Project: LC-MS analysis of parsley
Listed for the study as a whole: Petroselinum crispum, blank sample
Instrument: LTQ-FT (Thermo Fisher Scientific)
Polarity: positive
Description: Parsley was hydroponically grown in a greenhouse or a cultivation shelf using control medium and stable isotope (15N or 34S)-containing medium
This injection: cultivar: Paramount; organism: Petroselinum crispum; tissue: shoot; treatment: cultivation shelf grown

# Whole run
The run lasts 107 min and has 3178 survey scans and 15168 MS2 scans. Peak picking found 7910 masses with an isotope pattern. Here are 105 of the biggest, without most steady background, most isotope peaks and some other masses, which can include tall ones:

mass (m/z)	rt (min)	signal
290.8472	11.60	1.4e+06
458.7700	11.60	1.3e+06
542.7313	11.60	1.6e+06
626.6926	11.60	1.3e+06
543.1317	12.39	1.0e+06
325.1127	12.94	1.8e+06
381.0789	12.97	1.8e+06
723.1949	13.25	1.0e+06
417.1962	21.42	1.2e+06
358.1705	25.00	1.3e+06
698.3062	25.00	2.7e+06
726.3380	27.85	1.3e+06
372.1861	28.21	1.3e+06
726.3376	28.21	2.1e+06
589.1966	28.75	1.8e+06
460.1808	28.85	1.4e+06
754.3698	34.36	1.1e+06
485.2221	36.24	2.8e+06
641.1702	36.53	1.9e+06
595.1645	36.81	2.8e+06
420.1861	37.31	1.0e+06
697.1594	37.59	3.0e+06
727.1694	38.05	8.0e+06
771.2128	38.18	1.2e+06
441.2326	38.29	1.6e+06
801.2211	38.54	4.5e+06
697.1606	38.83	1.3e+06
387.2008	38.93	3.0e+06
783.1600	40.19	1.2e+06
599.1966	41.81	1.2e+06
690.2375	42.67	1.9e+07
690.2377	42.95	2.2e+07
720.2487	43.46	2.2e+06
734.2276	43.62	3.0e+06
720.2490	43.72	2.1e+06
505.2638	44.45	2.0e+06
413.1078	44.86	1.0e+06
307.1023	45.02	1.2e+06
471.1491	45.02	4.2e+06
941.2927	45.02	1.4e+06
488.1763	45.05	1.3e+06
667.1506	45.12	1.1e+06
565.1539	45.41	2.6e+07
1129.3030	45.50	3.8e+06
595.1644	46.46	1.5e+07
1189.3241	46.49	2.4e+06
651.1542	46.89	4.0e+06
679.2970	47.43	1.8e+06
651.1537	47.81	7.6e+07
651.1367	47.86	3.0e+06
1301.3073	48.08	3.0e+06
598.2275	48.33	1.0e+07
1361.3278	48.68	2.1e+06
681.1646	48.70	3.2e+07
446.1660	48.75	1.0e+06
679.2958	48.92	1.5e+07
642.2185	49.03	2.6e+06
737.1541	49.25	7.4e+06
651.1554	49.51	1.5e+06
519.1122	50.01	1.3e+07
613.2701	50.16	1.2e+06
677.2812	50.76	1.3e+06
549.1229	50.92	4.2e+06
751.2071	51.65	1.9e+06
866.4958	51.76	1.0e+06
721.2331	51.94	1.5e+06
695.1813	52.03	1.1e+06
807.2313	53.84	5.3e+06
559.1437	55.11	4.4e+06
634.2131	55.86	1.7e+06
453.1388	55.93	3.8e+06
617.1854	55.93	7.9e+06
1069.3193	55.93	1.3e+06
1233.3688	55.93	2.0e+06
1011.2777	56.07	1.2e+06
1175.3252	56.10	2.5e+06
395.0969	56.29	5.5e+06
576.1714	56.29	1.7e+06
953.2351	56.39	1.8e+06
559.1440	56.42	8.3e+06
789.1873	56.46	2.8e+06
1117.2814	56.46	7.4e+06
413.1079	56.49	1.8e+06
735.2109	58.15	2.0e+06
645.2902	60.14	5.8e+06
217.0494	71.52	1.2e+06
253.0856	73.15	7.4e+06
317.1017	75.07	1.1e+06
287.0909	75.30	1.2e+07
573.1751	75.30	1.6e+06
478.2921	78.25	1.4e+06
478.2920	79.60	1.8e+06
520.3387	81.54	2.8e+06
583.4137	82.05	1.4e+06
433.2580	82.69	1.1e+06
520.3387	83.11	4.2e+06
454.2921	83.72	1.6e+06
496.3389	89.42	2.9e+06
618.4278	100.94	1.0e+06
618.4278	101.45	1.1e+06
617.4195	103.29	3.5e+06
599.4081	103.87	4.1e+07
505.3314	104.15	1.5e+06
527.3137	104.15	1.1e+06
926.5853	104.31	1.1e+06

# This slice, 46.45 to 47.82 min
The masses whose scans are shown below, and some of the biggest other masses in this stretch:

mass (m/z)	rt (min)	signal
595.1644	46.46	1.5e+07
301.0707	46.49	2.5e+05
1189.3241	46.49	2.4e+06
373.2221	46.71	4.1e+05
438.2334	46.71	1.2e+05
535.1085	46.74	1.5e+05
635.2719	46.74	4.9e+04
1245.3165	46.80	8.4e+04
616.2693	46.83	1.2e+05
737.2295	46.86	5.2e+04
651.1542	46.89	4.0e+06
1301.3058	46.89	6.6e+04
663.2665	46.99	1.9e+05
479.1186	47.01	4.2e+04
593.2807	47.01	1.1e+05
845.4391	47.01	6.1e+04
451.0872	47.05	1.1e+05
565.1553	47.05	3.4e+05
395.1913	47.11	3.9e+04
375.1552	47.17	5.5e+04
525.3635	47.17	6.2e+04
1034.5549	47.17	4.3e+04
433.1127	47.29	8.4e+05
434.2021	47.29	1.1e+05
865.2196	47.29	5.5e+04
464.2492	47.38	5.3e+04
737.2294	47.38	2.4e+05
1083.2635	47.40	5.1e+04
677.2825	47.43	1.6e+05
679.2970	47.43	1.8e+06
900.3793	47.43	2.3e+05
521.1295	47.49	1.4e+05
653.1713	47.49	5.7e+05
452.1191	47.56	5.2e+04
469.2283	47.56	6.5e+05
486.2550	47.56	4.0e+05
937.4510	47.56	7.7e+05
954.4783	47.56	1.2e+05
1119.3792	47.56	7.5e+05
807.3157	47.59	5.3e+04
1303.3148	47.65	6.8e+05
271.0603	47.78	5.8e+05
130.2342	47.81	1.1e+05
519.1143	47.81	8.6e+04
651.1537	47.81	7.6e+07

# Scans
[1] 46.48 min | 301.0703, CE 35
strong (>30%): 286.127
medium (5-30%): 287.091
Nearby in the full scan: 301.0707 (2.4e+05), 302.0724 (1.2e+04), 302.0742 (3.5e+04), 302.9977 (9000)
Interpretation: Best ion formula, uncertain: C16H13O6+. This scan alone may not settle the call. Some main peaks are unassigned, so the spectrum may be mixed.

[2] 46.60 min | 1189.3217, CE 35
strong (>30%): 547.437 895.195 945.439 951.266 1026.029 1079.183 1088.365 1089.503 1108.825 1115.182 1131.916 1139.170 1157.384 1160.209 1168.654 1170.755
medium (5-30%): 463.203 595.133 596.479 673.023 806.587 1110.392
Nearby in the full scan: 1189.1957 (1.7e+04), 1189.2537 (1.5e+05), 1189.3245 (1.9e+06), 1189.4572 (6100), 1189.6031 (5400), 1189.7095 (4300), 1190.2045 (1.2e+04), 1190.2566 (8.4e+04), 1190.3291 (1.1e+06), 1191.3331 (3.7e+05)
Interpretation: Best ion formula, uncertain: C54H61O30+. This scan alone may not settle the call. Some main peaks are unassigned, so the spectrum may be mixed.

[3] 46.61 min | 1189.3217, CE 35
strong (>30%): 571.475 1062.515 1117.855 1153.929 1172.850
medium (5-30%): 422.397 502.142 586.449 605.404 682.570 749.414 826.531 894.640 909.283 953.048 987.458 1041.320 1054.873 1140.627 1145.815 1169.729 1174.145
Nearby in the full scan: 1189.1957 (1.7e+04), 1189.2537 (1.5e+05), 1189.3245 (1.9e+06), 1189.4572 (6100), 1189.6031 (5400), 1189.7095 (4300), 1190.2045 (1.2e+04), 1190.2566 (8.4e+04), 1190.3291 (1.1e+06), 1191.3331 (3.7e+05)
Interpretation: Best ion formula, uncertain: C54H61O30+. This scan alone may not settle the call. Some main peaks are unassigned, so the spectrum may be mixed.

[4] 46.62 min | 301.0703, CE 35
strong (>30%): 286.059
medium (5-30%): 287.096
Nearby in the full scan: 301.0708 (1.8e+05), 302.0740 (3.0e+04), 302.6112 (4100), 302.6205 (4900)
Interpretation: Best ion formula, uncertain: C16H13O6+. This scan alone may not settle the call. Some main peaks are unassigned, so the spectrum may be mixed.

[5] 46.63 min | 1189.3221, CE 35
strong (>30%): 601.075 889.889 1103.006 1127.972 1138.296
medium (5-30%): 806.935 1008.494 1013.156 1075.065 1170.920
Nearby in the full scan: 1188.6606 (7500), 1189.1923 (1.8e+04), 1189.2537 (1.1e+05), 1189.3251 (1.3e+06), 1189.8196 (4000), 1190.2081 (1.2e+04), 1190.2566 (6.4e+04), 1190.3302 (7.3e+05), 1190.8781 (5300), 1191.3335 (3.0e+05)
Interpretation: Best ion formula, uncertain: C54H61O30+. This scan alone may not settle the call. Some main peaks are unassigned, so the spectrum may be mixed.

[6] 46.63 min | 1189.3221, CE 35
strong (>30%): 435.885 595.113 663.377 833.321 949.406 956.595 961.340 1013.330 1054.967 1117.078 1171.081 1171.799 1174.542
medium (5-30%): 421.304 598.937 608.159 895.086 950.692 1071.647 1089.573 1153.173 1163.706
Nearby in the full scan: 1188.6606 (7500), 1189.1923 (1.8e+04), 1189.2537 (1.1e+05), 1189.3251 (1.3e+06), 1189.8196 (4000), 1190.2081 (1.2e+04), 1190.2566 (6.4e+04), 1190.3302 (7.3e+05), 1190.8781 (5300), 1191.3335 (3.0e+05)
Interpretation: Best ion formula, uncertain: C54H61O30+. Some main peaks are unassigned, so the spectrum may be mixed.

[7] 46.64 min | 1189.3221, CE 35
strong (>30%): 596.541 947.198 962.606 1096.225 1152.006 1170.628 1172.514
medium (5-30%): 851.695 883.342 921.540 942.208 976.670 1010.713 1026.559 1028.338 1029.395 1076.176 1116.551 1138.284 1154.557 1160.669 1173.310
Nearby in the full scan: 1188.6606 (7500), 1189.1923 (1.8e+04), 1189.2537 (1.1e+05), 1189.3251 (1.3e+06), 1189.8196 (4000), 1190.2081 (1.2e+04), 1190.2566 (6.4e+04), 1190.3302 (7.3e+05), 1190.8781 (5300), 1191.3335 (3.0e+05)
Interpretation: Best ion formula, uncertain: C54H61O30+. This scan alone may not settle the call. Some main peaks are unassigned, so the spectrum may be mixed.

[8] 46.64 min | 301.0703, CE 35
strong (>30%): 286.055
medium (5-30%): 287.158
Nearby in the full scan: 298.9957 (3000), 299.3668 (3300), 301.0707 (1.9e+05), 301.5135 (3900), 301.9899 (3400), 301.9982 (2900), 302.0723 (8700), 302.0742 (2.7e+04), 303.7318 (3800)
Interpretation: Best ion formula, uncertain: C16H13O6+. This scan alone may not settle the call. Some main peaks are unassigned, so the spectrum may be mixed.

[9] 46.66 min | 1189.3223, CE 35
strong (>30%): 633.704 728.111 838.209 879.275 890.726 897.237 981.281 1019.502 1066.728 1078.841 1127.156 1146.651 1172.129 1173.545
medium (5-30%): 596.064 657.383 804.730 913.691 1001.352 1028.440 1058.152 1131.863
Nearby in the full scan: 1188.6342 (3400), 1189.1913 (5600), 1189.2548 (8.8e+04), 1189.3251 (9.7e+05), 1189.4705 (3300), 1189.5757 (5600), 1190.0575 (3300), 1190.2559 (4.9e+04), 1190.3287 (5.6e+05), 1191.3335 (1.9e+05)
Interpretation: Best ion formula, uncertain: C54H61O30+. Some main peaks are unassigned, so the spectrum may be mixed.

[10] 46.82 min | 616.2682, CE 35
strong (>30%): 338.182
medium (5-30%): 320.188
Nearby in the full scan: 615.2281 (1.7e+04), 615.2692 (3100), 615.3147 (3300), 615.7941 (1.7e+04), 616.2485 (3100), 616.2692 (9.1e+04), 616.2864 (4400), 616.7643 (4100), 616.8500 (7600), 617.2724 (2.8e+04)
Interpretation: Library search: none. Candidate ion formulas, none certain: C31H42N3O8S+, score 0.23.

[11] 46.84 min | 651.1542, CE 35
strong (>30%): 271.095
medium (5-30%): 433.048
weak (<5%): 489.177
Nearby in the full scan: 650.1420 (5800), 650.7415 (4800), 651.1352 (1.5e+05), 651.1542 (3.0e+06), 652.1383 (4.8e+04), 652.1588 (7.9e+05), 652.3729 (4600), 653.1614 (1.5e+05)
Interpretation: Best ion formula, uncertain: C29H31O17+. This scan alone may not settle the call.

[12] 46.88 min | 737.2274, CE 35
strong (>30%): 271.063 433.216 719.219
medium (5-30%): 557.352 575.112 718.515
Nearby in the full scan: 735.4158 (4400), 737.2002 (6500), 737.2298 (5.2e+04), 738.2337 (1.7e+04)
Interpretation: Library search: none. Candidate ion formulas, none certain: C33H38N4NaO14+, score 0.27. Mass differences fit H2O to 719.219.

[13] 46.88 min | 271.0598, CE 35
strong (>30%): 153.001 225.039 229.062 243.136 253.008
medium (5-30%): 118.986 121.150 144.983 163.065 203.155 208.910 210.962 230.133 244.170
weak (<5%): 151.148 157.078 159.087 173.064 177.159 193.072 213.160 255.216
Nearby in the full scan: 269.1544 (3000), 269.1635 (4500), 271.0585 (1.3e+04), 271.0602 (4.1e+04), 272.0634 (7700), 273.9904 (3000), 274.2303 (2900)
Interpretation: Best ion formula, uncertain: C15H11O5+. Possibly formed in the source. Some main peaks are unassigned, so the spectrum may be mixed.

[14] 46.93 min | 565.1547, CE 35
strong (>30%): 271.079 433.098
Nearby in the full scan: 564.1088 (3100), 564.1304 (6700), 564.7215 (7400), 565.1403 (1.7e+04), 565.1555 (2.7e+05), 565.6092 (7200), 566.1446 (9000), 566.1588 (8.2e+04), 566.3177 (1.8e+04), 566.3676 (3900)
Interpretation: Best ion formula, uncertain: C26H29O14+. This scan alone may not settle the call.

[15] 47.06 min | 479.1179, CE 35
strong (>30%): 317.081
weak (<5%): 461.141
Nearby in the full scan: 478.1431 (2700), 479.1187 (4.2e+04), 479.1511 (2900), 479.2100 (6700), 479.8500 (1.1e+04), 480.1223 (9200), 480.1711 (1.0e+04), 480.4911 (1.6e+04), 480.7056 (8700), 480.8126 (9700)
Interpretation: Best ion formula, uncertain: C22H23O12+.
Peaks: 317.081 C20H13O4+

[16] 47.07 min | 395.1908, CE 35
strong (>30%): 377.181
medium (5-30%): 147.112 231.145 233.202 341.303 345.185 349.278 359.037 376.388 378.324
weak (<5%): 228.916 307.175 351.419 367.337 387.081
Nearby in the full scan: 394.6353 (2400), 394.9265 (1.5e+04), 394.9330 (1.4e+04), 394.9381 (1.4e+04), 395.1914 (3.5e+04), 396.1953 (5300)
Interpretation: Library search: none. Candidate ion formulas, none certain: C18H27N4O6+, score 0.09. Mass differences fit H2O to 377.181. The spectrum may be mixed.

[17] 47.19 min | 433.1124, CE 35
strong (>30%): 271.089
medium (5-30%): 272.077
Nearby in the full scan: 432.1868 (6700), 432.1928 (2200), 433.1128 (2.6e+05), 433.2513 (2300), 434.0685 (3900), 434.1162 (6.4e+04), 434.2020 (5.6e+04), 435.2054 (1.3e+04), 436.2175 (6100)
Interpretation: Best ion formula, uncertain: C21H21O10+. Possibly formed in the source. Some main peaks are unassigned, so the spectrum may be mixed.

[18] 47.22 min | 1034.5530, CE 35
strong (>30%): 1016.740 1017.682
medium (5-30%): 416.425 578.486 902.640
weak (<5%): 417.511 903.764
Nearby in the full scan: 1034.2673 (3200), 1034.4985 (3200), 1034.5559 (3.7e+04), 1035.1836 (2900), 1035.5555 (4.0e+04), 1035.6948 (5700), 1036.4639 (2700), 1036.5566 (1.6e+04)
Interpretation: Best ion formula, uncertain: C50H84NO21+. Some main peaks are unassigned, so the spectrum may be mixed.

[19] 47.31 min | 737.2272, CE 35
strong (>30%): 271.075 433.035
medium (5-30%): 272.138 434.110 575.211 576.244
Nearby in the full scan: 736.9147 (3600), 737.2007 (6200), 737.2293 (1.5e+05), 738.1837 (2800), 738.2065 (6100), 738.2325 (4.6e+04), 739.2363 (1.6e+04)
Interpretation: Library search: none. Candidate ion formulas, none certain: C33H38N4NaO14+, score 0.10.

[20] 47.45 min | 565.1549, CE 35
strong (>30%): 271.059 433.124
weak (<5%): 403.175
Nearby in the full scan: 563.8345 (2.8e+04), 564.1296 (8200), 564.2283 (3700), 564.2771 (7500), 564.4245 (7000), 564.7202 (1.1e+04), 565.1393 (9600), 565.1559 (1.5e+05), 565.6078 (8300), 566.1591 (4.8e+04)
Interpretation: Best ion formula, uncertain: C26H29O14+.
Peaks: 271.059 C15H11O5+; 403.175 C22H27O7+

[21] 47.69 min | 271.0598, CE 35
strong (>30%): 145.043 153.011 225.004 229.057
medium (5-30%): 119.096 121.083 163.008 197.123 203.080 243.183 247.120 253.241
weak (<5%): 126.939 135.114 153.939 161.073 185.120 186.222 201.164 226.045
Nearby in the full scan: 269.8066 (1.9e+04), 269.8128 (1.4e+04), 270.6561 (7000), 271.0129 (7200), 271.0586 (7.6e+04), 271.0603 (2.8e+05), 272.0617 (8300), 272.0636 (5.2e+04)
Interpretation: Best ion formula, uncertain: C15H11O5+. This scan alone may not settle the call. Some main peaks are unassigned, so the spectrum may be mixed.

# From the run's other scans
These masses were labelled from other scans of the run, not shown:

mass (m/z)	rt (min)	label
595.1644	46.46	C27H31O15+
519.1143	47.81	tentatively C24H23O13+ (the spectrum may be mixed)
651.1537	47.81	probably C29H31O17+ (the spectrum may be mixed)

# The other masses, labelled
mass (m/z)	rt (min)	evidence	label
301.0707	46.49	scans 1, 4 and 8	tentatively C16H13O6+ (the spectrum may be mixed)
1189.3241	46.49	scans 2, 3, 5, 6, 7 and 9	tentatively C54H61O30+ (the spectrum may be mixed)
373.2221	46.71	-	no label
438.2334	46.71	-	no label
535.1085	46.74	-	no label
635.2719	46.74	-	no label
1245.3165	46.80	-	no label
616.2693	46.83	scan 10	no label
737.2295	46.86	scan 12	no label
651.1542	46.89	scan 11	tentatively C29H31O17+
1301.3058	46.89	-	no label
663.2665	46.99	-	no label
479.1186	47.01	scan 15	tentatively C22H23O12+
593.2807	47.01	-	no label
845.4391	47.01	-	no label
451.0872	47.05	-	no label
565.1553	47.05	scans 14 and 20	tentatively C26H29O14+
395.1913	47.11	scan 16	no label
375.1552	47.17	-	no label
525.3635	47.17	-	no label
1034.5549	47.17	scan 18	tentatively C50H84NO21+ (the spectrum may be mixed)
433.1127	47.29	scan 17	tentatively C21H21O10+ (the spectrum may be mixed)
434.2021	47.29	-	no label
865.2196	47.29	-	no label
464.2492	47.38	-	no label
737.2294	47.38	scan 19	no label
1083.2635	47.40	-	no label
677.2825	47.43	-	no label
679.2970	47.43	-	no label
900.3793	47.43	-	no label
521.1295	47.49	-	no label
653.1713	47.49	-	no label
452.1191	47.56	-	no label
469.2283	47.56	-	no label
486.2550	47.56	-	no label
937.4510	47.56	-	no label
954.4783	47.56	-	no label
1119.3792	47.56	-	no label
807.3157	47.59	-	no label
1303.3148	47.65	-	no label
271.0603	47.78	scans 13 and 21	tentatively C15H11O5+ (the spectrum may be mixed)
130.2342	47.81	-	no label